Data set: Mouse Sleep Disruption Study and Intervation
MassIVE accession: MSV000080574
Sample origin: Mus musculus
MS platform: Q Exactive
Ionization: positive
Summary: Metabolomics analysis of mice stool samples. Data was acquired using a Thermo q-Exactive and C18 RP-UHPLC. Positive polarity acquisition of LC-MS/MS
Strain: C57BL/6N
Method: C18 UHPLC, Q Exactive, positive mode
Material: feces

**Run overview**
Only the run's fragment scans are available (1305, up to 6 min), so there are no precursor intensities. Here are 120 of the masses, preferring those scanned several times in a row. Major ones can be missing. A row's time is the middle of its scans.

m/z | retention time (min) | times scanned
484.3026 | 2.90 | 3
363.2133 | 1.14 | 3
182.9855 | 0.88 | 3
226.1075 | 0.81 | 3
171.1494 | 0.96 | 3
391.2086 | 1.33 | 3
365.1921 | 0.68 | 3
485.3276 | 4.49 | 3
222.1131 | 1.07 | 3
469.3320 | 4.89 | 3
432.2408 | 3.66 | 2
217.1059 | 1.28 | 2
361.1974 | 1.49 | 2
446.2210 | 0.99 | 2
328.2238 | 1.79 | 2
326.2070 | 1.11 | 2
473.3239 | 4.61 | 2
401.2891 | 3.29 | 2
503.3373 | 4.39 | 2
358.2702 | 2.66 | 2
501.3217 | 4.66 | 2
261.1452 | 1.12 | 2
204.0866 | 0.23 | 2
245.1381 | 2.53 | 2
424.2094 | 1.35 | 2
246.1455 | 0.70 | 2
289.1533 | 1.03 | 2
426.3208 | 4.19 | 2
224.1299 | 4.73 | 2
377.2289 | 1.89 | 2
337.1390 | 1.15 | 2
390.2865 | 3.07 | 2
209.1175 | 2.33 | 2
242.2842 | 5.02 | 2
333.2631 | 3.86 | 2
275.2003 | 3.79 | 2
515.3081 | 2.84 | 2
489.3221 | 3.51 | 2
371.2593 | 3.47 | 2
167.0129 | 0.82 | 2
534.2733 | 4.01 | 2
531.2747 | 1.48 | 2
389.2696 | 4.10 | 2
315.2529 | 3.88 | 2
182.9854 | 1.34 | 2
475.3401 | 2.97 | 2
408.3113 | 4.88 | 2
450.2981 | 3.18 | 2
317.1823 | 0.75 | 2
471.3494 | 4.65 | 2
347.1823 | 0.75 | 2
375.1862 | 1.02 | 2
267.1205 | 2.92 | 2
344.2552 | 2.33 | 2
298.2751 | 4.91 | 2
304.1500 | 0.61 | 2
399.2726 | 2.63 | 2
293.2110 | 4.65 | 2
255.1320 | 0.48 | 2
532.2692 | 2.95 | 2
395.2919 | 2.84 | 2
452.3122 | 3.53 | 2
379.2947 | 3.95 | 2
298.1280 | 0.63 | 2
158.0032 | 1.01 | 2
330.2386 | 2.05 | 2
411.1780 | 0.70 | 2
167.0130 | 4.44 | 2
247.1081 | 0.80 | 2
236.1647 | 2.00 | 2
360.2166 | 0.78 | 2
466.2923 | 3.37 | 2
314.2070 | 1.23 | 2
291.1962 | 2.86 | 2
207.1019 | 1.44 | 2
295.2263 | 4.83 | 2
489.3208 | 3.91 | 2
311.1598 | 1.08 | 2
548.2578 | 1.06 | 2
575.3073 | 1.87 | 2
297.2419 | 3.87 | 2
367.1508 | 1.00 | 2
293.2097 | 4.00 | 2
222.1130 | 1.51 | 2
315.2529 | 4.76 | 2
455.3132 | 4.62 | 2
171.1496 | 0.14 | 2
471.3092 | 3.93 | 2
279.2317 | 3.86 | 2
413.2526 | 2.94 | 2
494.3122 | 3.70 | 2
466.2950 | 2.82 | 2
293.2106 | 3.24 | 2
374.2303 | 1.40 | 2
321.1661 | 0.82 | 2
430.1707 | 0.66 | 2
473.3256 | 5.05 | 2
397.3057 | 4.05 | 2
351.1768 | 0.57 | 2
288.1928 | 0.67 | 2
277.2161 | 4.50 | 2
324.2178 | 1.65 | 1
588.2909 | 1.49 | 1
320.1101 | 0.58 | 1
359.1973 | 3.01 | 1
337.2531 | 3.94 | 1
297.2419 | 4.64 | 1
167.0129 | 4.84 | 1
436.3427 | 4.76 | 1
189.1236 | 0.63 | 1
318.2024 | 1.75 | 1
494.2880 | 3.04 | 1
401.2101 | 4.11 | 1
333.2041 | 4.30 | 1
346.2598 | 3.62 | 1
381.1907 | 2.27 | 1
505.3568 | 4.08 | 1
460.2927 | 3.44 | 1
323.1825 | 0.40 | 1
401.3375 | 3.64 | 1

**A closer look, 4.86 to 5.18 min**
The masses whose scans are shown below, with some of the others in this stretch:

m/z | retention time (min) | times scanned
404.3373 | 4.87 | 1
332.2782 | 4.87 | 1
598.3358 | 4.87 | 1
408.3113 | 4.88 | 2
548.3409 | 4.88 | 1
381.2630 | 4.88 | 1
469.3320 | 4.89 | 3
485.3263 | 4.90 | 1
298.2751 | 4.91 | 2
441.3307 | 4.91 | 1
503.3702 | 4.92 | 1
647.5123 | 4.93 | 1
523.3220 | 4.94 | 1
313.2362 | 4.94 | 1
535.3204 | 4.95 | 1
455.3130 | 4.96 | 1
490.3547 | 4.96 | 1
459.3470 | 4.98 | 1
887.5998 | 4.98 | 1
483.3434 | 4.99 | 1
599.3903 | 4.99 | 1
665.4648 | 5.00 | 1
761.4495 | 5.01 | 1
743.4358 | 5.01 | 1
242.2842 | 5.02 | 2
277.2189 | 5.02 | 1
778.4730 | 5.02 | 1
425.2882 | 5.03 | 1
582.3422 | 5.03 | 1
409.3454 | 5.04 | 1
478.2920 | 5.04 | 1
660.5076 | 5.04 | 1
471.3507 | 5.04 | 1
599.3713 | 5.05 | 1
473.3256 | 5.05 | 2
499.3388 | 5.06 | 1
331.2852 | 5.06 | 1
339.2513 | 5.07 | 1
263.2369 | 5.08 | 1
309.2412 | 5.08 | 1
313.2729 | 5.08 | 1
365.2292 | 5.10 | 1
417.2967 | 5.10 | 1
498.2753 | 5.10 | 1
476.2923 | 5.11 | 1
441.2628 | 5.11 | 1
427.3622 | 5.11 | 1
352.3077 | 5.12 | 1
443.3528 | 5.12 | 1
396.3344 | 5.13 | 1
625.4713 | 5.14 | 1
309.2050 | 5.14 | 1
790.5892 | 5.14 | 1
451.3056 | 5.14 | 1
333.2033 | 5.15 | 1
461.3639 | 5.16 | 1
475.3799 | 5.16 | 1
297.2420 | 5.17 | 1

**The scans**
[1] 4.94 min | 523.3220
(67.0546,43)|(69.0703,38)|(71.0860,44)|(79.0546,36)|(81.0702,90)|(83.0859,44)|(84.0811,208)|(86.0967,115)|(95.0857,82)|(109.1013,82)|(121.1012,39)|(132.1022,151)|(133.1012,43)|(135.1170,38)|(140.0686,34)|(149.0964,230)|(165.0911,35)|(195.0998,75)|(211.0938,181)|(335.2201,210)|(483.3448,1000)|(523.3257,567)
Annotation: Small ions: 109.1013 C8H13+, 95.0857 C7H11+, 86.0967 C5H12N+, 84.0811 C5H10N+, 81.0702 C6H9+. Commonly read as 84.0811 (lysine or pipecolate immonium), though other structures fit.

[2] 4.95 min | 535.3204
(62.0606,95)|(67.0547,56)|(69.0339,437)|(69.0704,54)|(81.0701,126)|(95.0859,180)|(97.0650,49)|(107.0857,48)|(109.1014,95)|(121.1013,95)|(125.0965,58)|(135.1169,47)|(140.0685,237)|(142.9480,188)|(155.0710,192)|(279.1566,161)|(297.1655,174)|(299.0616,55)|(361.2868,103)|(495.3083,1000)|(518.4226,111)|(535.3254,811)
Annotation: Ion formula probably C28H48NaO8+.

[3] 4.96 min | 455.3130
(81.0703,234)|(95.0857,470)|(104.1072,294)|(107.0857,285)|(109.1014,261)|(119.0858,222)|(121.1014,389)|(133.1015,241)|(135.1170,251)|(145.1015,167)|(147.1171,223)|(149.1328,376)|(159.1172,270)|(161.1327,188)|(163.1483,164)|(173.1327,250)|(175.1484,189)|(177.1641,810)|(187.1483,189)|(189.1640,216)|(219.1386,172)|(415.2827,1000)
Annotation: Ion formula probably C29H43O4+.
Annotated peaks: m/z 415.2827 C26H39O4+ (loss of C3H4); m/z 219.1386 C14H19O2+; m/z 189.1640 C14H21+; m/z 187.1483 C14H19+; m/z 177.1641 C13H21+; m/z 175.1484 C13H19+; m/z 173.1327 C13H17+; m/z 163.1483 C12H19+; m/z 161.1327 C12H17+; m/z 159.1172 C12H15+; m/z 149.1328 C11H17+; m/z 147.1171 C11H15+; m/z 145.1015 C11H13+; m/z 135.1170 C10H15+; m/z 133.1015 C10H13+; m/z 121.1014 C9H13+; m/z 119.0858 C9H11+; m/z 109.1014 C8H13+; m/z 107.0857 C8H11+; m/z 95.0857 C7H11+; m/z 81.0703 C6H9+

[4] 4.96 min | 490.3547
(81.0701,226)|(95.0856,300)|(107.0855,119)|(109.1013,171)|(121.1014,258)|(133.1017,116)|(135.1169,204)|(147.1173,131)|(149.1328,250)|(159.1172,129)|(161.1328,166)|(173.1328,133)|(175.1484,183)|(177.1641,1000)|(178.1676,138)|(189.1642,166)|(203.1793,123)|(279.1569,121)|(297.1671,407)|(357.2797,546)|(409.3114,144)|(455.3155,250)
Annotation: Ion formula probably C29H48NO5+. This ion alone may not settle the call.
Annotated peaks: m/z 455.3155 C29H43O4+ (loss of H2O + NH3); m/z 409.3114 C28H41O2+; m/z 357.2797 C24H37O2+; m/z 203.1793 C15H23+; m/z 189.1642 C14H21+; m/z 177.1641 C13H21+; m/z 175.1484 C13H19+; m/z 173.1328 C13H17+; m/z 161.1328 C12H17+; m/z 159.1172 C12H15+; m/z 149.1328 C11H17+; m/z 147.1173 C11H15+; m/z 135.1169 C10H15+; m/z 133.1017 C10H13+; m/z 121.1014 C9H13+; m/z 109.1013 C8H13+; m/z 107.0855 C8H11+; m/z 95.0856 C7H11+; m/z 81.0701 C6H9+

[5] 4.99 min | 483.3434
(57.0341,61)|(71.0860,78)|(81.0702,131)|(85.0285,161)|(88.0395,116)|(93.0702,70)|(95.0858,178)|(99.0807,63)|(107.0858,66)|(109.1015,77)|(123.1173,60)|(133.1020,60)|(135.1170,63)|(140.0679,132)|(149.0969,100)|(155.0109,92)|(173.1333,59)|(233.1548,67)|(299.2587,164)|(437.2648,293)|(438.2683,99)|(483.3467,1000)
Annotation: Ion formula probably C26H47N2O6+. This spectrum alone may not be enough to confirm it.
Annotated peaks: m/z 483.3467 C26H47N2O6+ precursor; m/z 299.2587 C18H35O3+; m/z 233.1548 C15H21O2+; m/z 173.1333 C13H17+; m/z 149.0969 C10H13O+; m/z 135.1170 C10H15+; m/z 133.1020 C10H13+; m/z 123.1173 C9H15+; m/z 109.1015 C8H13+; m/z 107.0858 C8H11+; m/z 99.0807 C6H11O+; m/z 95.0858 C7H11+; m/z 93.0702 C7H9+; m/z 88.0395 C3H6NO2+; m/z 85.0285 C4H5O2+; m/z 81.0702 C6H9+; m/z 71.0860 C5H11+; m/z 57.0341 C3H5O+
Candidates for C26H43NO6 [M+NH4]+, with the chance of each: glycohyocholic acid, CC(CCC(=O)NCC(=O)O)C1CCC2C3C(O)C(O)C4CC(O)CCC4(C)C3CCC12C 8%; CC(CCC(=O)NCC(=O)O)C1CCC2C3(O)CCC4CC(O)CCC4(C)C3CC(O)C12C 4%; glycocholic acid, CC(CCC(=O)NCC(=O)O)C1CCC2C3C(O)CC4CC(O)CCC4(C)C3CC(O)C12C 3%; not listed 85%

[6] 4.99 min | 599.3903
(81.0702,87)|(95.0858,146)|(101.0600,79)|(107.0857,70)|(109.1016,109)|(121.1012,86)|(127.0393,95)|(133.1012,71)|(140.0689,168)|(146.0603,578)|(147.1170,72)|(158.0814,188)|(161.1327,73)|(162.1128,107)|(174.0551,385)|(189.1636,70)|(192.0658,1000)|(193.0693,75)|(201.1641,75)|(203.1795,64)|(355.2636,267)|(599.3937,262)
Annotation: Small ions: 161.1327 C12H17+, 147.1170 C11H15+, 133.1012 C10H13+, 121.1012 C9H13+, 109.1016 C8H13+, 107.0857 C8H11+, 95.0858 C7H11+, 81.0702 C6H9+.

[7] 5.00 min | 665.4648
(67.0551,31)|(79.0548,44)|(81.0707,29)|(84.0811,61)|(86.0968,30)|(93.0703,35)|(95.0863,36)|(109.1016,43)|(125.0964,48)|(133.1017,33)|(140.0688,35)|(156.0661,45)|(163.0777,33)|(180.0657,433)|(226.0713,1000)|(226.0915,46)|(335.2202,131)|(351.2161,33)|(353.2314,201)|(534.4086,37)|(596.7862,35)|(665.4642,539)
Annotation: Ion formula probably C36H66NaO9+. This scan alone may not settle the call. Some main peaks are unassigned, so the spectrum may be mixed.

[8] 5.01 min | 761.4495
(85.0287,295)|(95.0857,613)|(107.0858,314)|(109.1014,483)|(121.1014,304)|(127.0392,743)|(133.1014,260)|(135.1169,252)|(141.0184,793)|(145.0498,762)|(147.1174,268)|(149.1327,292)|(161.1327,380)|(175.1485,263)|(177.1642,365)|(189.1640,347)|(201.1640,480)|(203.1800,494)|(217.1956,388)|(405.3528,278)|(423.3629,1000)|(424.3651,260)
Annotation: Ion formula probably C42H65O12+.
Annotated peaks: m/z 423.3629 C30H47O+; m/z 405.3528 C30H45+; m/z 217.1956 C16H25+; m/z 203.1800 C15H23+; m/z 201.1640 C15H21+; m/z 189.1640 C14H21+; m/z 177.1642 C13H21+; m/z 175.1485 C13H19+; m/z 161.1327 C12H17+; m/z 149.1327 C11H17+; m/z 147.1174 C11H15+; m/z 145.0498 C6H9O4+; m/z 141.0184 C6H5O4+; m/z 135.1169 C10H15+; m/z 133.1014 C10H13+; m/z 127.0392 C6H7O3+; m/z 121.1014 C9H13+; m/z 109.1014 C8H13+; m/z 107.0858 C8H11+; m/z 95.0857 C7H11+; m/z 85.0287 C4H5O2+

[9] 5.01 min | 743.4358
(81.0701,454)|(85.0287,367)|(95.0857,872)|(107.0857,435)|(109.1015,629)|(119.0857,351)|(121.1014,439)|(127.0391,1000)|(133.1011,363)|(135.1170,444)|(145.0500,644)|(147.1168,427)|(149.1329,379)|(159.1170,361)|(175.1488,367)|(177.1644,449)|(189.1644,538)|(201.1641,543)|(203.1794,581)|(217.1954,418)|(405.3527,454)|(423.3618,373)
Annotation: Tentative formulas, best first: C42H63O11+ 0.17. Small ions: 159.1170 C12H15+, 149.1329 C11H17+, 147.1168 C11H15+, 135.1170 C10H15+, 133.1011 C10H13+, 121.1014 C9H13+, 119.0857 C9H11+, 109.1015 C8H13+, 107.0857 C8H11+, 95.0857 C7H11+, 85.0287 C4H5O2+, 81.0701 C6H9+.

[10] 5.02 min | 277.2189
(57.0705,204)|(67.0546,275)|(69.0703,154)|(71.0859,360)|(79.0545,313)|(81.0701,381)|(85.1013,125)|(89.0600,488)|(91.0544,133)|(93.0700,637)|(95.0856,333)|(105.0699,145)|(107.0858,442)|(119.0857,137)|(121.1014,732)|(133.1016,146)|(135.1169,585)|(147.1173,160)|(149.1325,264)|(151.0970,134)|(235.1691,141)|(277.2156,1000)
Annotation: Ion formula probably C18H29O2+.
Annotated peaks: m/z 277.2156 C18H29O2+ precursor; m/z 235.1691 C15H23O2+ (loss of C3H6); m/z 149.1325 C11H17+; m/z 147.1173 C11H15+; m/z 135.1169 C10H15+; m/z 133.1016 C10H13+; m/z 121.1014 C9H13+; m/z 119.0857 C9H11+; m/z 107.0858 C8H11+; m/z 105.0699 C8H9+; m/z 95.0856 C7H11+; m/z 93.0700 C7H9+; m/z 91.0544 C7H7+; m/z 85.1013 C6H13+; m/z 81.0701 C6H9+; m/z 79.0545 C6H7+; m/z 71.0859 C5H11+; m/z 69.0703 C5H9+; m/z 67.0546 C5H7+; m/z 57.0705 C4H9+

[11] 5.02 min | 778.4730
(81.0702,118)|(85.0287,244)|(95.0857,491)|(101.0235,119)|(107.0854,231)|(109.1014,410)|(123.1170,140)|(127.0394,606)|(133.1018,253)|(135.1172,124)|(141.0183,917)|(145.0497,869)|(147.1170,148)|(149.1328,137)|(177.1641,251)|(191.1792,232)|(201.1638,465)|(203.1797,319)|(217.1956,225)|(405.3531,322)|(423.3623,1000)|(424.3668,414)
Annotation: Ion formula probably C42H68NO12+.
Annotated peaks: m/z 423.3623 C30H47O+; m/z 405.3531 C30H45+; m/z 217.1956 C16H25+; m/z 203.1797 C15H23+; m/z 201.1638 C15H21+; m/z 191.1792 C14H23+; m/z 177.1641 C13H21+; m/z 149.1328 C11H17+; m/z 147.1170 C11H15+; m/z 145.0497 C6H9O4+; m/z 141.0183 C6H5O4+; m/z 135.1172 C10H15+; m/z 133.1018 C10H13+; m/z 127.0394 C6H7O3+; m/z 123.1170 C9H15+; m/z 109.1014 C8H13+; m/z 107.0854 C8H11+; m/z 101.0235 C4H5O3+; m/z 95.0857 C7H11+; m/z 85.0287 C4H5O2+; m/z 81.0702 C6H9+

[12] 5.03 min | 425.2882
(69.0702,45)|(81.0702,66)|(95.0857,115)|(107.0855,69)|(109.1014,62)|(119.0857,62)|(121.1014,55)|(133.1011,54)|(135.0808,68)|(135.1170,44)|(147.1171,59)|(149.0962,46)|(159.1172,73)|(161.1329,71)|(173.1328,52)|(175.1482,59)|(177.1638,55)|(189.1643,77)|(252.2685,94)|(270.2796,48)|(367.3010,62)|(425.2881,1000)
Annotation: Ion formula probably C22H42NaO6+. This ion alone may not settle the call.
Annotated peaks: m/z 425.2881 C22H42NaO6+ precursor; m/z 189.1643 C14H21+; m/z 177.1638 C13H21+; m/z 175.1482 C13H19+; m/z 173.1328 C13H17+; m/z 161.1329 C12H17+; m/z 159.1172 C12H15+; m/z 149.0962 C10H13O+; m/z 147.1171 C11H15+; m/z 135.1170 C10H15+; m/z 135.0808 C9H11O+; m/z 133.1011 C10H13+; m/z 121.1014 C9H13+; m/z 119.0857 C9H11+; m/z 109.1014 C8H13+; m/z 107.0855 C8H11+; m/z 95.0857 C7H11+; m/z 81.0702 C6H9+; m/z 69.0702 C5H9+

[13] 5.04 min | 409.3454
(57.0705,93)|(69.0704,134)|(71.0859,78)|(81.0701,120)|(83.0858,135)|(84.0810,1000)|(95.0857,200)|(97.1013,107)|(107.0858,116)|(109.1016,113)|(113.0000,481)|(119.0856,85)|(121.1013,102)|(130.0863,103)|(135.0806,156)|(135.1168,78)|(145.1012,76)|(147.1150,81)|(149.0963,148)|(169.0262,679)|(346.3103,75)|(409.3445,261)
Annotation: Small ions: 145.1012 C11H13+, 135.1168 C10H15+, 121.1013 C9H13+, 119.0856 C9H11+, 109.1016 C8H13+, 107.0858 C8H11+, 97.1013 C7H13+, 95.0857 C7H11+, 84.0810 C5H10N+, 83.0858 C6H11+, 81.0701 C6H9+, 71.0859 C5H11+, 69.0704 C5H9+, 57.0705 C4H9+. Commonly read as 84.0810 (lysine or pipecolate immonium), though other structures fit.

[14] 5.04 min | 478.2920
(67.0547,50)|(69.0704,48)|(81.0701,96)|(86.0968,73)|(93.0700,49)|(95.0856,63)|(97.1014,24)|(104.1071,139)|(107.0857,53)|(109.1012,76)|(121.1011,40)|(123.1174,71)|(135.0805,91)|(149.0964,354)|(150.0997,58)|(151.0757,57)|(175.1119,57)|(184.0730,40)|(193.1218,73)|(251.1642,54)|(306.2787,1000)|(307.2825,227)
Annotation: C23H45NO7P+; most likely C23H44NO7P as [M+H]+. No structure assigned.
Annotated peaks: m/z 306.2787 C20H36NO+; m/z 251.1642 C15H23O3+; m/z 193.1218 C12H17O2+; m/z 175.1119 C12H15O+; m/z 151.0757 C9H11O2+; m/z 149.0964 C10H13O+; m/z 135.0805 C9H11O+; m/z 123.1174 C9H15+; m/z 109.1012 C8H13+; m/z 107.0857 C8H11+; m/z 104.1071 C5H14NO+; m/z 95.0856 C7H11+; m/z 93.0700 C7H9+; m/z 86.0968 C5H12N+; m/z 81.0701 C6H9+; m/z 69.0704 C5H9+; m/z 67.0547 C5H7+
Candidates for C23H44NO7P [M+H]+, with the chance of each: GP-NAE 18:2, CCCCCC=CCC=CCCCCCCCC(=O)NCCOP(=O)(O)OCC(O)CO 48%; CCCCCC=CCC=CCCCCCCCC(=O)C(CN)OP(=O)(O)OCC(O)CO 5%; not listed 47%

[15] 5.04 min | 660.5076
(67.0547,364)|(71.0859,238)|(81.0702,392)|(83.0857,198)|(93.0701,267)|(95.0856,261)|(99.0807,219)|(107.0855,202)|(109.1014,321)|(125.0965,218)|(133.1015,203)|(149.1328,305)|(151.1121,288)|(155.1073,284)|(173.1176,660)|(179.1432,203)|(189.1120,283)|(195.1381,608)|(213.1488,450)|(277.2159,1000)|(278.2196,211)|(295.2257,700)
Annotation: Ion formula probably C36H70NO9+. This ion alone may not settle the call.
Annotated peaks: m/z 295.2257 C18H31O3+; m/z 277.2159 C18H29O2+; m/z 213.1488 C12H21O3+; m/z 195.1381 C12H19O2+; m/z 189.1120 C9H17O4+; m/z 179.1432 C12H19O+; m/z 173.1176 C9H17O3+; m/z 155.1073 C9H15O2+; m/z 151.1121 C10H15O+; m/z 149.1328 C11H17+; m/z 133.1015 C10H13+; m/z 125.0965 C8H13O+; m/z 109.1014 C8H13+; m/z 107.0855 C8H11+; m/z 99.0807 C6H11O+; m/z 95.0856 C7H11+; m/z 93.0701 C7H9+; m/z 83.0857 C6H11+; m/z 81.0702 C6H9+; m/z 71.0859 C5H11+; m/z 67.0547 C5H7+

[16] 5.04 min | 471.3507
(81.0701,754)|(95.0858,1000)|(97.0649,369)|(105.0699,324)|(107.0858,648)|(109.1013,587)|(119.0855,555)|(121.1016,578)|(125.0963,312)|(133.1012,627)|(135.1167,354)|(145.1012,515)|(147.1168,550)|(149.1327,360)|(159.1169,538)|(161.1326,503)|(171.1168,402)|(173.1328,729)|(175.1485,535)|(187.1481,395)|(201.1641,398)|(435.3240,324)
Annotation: Small ions: 173.1328 C13H17+, 171.1168 C13H15+, 161.1326 C12H17+, 159.1169 C12H15+, 149.1327 C11H17+, 147.1168 C11H15+, 145.1012 C11H13+, 135.1167 C10H15+, 133.1012 C10H13+, 121.1016 C9H13+, 119.0855 C9H11+, 109.1013 C8H13+, 107.0858 C8H11+, 105.0699 C8H9+, 95.0858 C7H11+, 81.0701 C6H9+.

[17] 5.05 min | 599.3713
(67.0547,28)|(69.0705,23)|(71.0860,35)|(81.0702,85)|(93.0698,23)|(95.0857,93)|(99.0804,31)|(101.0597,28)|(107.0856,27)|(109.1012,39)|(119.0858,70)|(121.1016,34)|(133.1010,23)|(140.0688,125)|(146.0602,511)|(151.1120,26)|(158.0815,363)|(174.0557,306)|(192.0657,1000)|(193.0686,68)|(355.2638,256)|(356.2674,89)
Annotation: Ion formula probably C34H51N2O7+.
Annotated peaks: m/z 355.2638 C24H35O2+; m/z 192.0657 C10H10NO3+; m/z 174.0557 C10H8NO2+; m/z 158.0815 C7H12NO3+; m/z 146.0602 C9H8NO+; m/z 119.0858 C9H11+; m/z 95.0857 C7H11+; m/z 81.0702 C6H9+
Candidates for C34H47NO7 [M+NH4]+, with the chance of each: CC(CCC(=O)O)C1CCC2C3C(O)CC4CC(OC(=O)CC5C(=O)Nc6ccccc65)CCC4(C)C3CC(O)C12C (in silico) 17%; not listed 83%

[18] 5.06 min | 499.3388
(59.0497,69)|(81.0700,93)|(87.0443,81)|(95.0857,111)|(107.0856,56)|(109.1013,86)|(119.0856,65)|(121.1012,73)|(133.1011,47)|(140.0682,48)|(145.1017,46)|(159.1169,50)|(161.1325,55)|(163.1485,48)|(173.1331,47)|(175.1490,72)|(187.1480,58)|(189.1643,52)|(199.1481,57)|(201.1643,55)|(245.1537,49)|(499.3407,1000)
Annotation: Tentative formulas, best first: C26H47N2O7+ 0.23. Small ions: 173.1331 C13H17+, 163.1485 C12H19+, 161.1325 C12H17+, 159.1169 C12H15+, 145.1017 C11H13+, 133.1011 C10H13+, 121.1012 C9H13+, 119.0856 C9H11+, 109.1013 C8H13+, 107.0856 C8H11+, 95.0857 C7H11+, 87.0443 C4H7O2+, 81.0700 C6H9+, 59.0497 C3H7O+.

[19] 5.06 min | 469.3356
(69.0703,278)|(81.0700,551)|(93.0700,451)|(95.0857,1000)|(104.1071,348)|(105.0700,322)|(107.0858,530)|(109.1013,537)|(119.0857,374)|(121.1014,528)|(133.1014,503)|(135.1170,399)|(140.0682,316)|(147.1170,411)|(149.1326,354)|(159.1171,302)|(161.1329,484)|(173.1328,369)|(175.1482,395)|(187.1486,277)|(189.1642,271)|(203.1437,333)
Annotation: C30H45O4+; most likely C30H44O4 as [M+H]+. No structure assigned.
Annotated peaks: m/z 203.1437 C14H19O+; m/z 189.1642 C14H21+; m/z 187.1486 C14H19+; m/z 175.1482 C13H19+; m/z 173.1328 C13H17+; m/z 161.1329 C12H17+; m/z 159.1171 C12H15+; m/z 149.1326 C11H17+; m/z 147.1170 C11H15+; m/z 135.1170 C10H15+; m/z 133.1014 C10H13+; m/z 121.1014 C9H13+; m/z 119.0857 C9H11+; m/z 109.1013 C8H13+; m/z 107.0858 C8H11+; m/z 105.0700 C8H9+; m/z 95.0857 C7H11+; m/z 93.0700 C7H9+; m/z 81.0700 C6H9+; m/z 69.0703 C5H9+

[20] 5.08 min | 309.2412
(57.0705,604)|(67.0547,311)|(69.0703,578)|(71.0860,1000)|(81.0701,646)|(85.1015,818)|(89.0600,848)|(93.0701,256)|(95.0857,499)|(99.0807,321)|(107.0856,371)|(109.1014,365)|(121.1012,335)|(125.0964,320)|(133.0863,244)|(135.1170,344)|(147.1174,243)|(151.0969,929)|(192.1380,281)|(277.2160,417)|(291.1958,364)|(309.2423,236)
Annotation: The ion is C19H33O3+. This scan alone may not settle the call.
Annotated peaks: m/z 309.2423 C19H33O3+ precursor; m/z 277.2160 C18H29O2+ (loss of CH4O); m/z 147.1174 C11H15+; m/z 135.1170 C10H15+; m/z 125.0964 C8H13O+; m/z 121.1012 C9H13+; m/z 109.1014 C8H13+; m/z 107.0856 C8H11+; m/z 99.0807 C6H11O+; m/z 95.0857 C7H11+; m/z 93.0701 C7H9+; m/z 85.1015 C6H13+; m/z 81.0701 C6H9+; m/z 71.0860 C5H11+; m/z 69.0703 C5H9+; m/z 67.0547 C5H7+; m/z 57.0705 C4H9+

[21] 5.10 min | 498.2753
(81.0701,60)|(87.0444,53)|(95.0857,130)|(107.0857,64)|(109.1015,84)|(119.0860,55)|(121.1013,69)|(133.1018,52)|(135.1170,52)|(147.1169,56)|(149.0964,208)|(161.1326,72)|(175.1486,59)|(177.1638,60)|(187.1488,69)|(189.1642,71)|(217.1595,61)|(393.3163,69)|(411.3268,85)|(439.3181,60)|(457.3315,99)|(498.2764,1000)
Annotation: C26H41N3NaO3S+; most likely C26H41N3O3S as [M+Na]+. No structure assigned. This ion alone may not settle the call.
Annotated peaks: m/z 498.2764 C26H41N3NaO3S+ precursor; m/z 411.3268 C26H41N3O+•; m/z 393.3163 C26H39N3+•; m/z 217.1595 C15H21O+; m/z 189.1642 C14H21+; m/z 187.1488 C14H19+; m/z 177.1638 C13H21+; m/z 175.1486 C13H19+; m/z 161.1326 C12H17+; m/z 149.0964 C10H13O+; m/z 147.1169 C11H15+; m/z 135.1170 C10H15+; m/z 133.1018 C10H13+; m/z 121.1013 C9H13+; m/z 119.0860 C9H11+; m/z 109.1015 C8H13+; m/z 107.0857 C8H11+; m/z 95.0857 C7H11+; m/z 87.0444 C4H7O2+; m/z 81.0701 C6H9+

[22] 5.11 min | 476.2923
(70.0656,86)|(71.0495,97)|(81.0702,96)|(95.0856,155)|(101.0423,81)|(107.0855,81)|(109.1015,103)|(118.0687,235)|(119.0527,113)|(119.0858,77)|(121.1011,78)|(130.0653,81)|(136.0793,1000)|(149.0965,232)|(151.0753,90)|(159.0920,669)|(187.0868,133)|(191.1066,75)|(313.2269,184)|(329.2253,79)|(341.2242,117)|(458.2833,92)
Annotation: Comes out with scan 21, and together they fit one molecule, C26H41N3O3S, as [M+Na]+ there and [M+H]+ here. That would make the ion C26H42N3O3S+.
Annotated peaks: m/z 458.2833 C26H40N3O2S+ (loss of H2O); m/z 313.2269 C20H29N2O+; m/z 191.1066 C12H15O2+; m/z 187.0868 C11H11N2O+; m/z 159.0920 C10H11N2+; m/z 151.0753 C9H11O2+; m/z 149.0965 C10H13O+; m/z 136.0793 C5H14NOS+; m/z 130.0653 C9H8N+; m/z 121.1011 C9H13+; m/z 119.0858 C9H11+; m/z 119.0527 C5H11OS+; m/z 118.0687 C5H12NS+; m/z 109.1015 C8H13+; m/z 107.0855 C8H11+; m/z 101.0423 C5H9S+; m/z 95.0856 C7H11+; m/z 81.0702 C6H9+; m/z 71.0495 C4H7O+; m/z 70.0656 C4H8N+
Candidates for C26H41N3O3S [M+H]+, with the chance of each: CCCCCCCCCC(=O)NC(Cc1c[nH]c2ccccc12)C(=O)NC(CO)CCSC (in silico) 18%; not listed 82%

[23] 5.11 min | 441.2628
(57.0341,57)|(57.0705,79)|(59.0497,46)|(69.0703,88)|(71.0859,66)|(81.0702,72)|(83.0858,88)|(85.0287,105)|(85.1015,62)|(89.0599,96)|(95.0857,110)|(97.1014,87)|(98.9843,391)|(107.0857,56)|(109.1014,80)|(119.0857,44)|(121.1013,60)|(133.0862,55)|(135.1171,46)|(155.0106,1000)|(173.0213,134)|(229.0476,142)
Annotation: A weak lead: LPG O-14:1, C20H41O8P, [M+H]+.
Annotated peaks: m/z 229.0476 C6H14O7P+; m/z 173.0213 C3H10O6P+; m/z 155.0106 C3H8O5P+; m/z 135.1171 C10H15+; m/z 133.0862 C6H13O3+; m/z 121.1013 C9H13+; m/z 119.0857 C9H11+; m/z 109.1014 C8H13+; m/z 107.0857 C8H11+; m/z 98.9843 H4O4P+; m/z 97.1014 C7H13+; m/z 95.0857 C7H11+; m/z 89.0599 C4H9O2+; m/z 85.1015 C6H13+; m/z 85.0287 C4H5O2+; m/z 83.0858 C6H11+; m/z 81.0702 C6H9+; m/z 71.0859 C5H11+; m/z 69.0703 C5H9+; m/z 59.0497 C3H7O+; m/z 57.0705 C4H9+; m/z 57.0341 C3H5O+

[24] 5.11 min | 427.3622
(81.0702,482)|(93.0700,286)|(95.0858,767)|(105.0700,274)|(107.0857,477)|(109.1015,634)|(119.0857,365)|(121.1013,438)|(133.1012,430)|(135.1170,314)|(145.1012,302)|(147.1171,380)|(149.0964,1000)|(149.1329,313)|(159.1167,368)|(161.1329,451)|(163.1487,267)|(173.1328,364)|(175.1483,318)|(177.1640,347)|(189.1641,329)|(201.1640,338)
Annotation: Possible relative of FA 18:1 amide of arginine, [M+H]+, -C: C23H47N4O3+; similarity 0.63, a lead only. Tentative formulas, best first: C23H47N4O3+ 0.53. If right, neutral C23H46N4O3, [M+H]+. If C23H47N4O3+: fragment formulas: 201.1640 C15H21+, 189.1641 C14H21+, 177.1640 C13H21+, 175.1483 C13H19+, 173.1328 C13H17+, 163.1487 C12H19+, 161.1329 C12H17+, 159.1167 C12H15+, 149.1329 C11H17+, 149.0964 C10H13O+, 147.1171 C11H15+, 145.1012 C11H13+, 135.1170 C10H15+, 133.1012 C10H13+, 121.1013 C9H13+, 119.0857 C9H11+, 109.1015 C8H13+, 107.0857 C8H11+, 105.0700 C8H9+, 95.0858 C7H11+, 93.0700 C7H9+, 81.0702 C6H9+.

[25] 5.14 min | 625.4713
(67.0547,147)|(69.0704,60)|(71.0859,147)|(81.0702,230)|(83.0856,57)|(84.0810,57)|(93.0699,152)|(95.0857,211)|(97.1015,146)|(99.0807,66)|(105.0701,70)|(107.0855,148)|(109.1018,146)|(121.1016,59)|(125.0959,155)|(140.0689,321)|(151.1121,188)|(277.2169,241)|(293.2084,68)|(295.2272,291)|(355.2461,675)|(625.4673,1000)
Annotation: The ion is C36H65O8+. This scan alone may not settle the call.
Annotated peaks: m/z 625.4673 C36H65O8+ precursor; m/z 355.2461 C20H35O5+; m/z 295.2272 C18H31O3+; m/z 277.2169 C18H29O2+; m/z 151.1121 C10H15O+; m/z 125.0959 C8H13O+; m/z 121.1016 C9H13+; m/z 109.1018 C8H13+; m/z 107.0855 C8H11+; m/z 105.0701 C8H9+; m/z 99.0807 C6H11O+; m/z 97.1015 C7H13+; m/z 95.0857 C7H11+; m/z 93.0699 C7H9+; m/z 83.0856 C6H11+; m/z 81.0702 C6H9+; m/z 71.0859 C5H11+; m/z 69.0704 C5H9+; m/z 67.0547 C5H7+

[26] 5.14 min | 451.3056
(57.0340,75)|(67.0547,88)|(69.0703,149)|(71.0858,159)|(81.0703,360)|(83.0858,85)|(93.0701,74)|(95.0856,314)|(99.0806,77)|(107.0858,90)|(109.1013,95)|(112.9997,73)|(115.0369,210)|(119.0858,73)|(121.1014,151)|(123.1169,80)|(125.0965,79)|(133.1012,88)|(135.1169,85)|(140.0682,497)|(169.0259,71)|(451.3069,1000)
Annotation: Small ions: 135.1169 C10H15+, 133.1012 C10H13+, 123.1169 C9H15+, 121.1014 C9H13+, 119.0858 C9H11+, 109.1013 C8H13+, 107.0858 C8H11+, 95.0856 C7H11+, 93.0701 C7H9+, 83.0858 C6H11+, 81.0703 C6H9+, 71.0858 C5H11+, 69.0703 C5H9+, 67.0547 C5H7+, 57.0340 C3H5O+.

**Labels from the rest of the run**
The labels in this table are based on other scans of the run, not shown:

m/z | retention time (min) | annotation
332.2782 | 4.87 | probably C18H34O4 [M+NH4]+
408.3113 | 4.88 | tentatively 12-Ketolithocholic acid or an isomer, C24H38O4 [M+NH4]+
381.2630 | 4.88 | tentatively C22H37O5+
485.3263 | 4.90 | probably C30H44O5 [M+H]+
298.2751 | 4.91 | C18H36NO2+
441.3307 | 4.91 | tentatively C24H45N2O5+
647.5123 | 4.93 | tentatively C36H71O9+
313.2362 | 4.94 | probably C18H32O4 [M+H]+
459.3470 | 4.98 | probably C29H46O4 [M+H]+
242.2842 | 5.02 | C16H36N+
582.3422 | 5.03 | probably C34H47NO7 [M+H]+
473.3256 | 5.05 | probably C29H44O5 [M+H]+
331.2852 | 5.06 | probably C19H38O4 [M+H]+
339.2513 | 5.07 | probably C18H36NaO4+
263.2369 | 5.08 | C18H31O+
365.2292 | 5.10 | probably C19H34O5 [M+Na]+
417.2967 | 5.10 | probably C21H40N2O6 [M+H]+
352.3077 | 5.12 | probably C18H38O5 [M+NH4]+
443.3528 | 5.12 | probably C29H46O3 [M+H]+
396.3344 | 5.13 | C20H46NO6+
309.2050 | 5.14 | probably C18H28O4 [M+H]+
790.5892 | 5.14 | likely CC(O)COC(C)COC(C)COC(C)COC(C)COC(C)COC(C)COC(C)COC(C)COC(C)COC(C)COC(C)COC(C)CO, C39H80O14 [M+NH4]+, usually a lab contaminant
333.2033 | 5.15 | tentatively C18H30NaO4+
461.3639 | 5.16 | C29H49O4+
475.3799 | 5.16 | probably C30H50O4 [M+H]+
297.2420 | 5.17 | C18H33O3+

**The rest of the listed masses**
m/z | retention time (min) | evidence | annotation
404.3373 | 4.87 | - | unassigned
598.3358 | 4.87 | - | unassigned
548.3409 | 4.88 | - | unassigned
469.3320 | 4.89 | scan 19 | probably C30H44O4 [M+H]+
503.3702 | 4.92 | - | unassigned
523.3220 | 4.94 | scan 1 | unassigned
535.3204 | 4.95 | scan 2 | tentatively C28H48NaO8+
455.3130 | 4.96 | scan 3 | tentatively C29H43O4+
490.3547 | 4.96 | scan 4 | tentatively C29H48NO5+
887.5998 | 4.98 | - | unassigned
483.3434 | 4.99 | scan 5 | tentatively C26H47N2O6+
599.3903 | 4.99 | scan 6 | unassigned
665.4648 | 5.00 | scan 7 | tentatively C36H66NaO9+ (the spectrum may be mixed)
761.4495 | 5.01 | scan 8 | tentatively C42H65O12+
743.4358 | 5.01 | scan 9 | unassigned
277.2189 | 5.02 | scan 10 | tentatively C18H29O2+
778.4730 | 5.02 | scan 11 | tentatively C42H68NO12+
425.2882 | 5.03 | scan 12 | tentatively C22H42NaO6+
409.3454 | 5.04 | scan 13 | unassigned
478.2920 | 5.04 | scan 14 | probably C23H44NO7P [M+H]+
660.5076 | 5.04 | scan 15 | tentatively C36H70NO9+
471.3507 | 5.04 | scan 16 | unassigned
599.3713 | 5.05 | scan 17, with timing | probably [M+NH4]+ of the molecule that gives 582.3422 (C34H47NO7)
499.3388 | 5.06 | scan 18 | unassigned
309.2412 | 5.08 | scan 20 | probably C19H33O3+
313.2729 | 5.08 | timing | probably [M+H-H2O]+ of the molecule that gives 331.2852 (C19H38O4)
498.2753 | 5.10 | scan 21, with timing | probably [M+Na]+ of the molecule that gives 476.2923 (C26H41N3O3S)
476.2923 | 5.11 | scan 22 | probably C26H41N3O3S [M+H]+
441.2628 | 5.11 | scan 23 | tentatively LPG O-14:1, C20H41O8P [M+H]+
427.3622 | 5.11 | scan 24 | unassigned
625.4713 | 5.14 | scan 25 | probably C36H65O8+
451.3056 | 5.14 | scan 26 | unassigned

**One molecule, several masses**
- At 5.03 min, 2 masses probably come from one molecule, C34H47NO7: 582.3422 [M+H]+ and 599.3713 [M+NH4]+.
- At 5.06 min, 2 masses probably come from one molecule, C19H38O4: 331.2852 [M+H]+ and 313.2729 [M+H-H2O]+.
- At 5.11 min, 2 masses probably come from one molecule, C26H41N3O3S: 476.2923 [M+H]+ and 498.2753 [M+Na]+.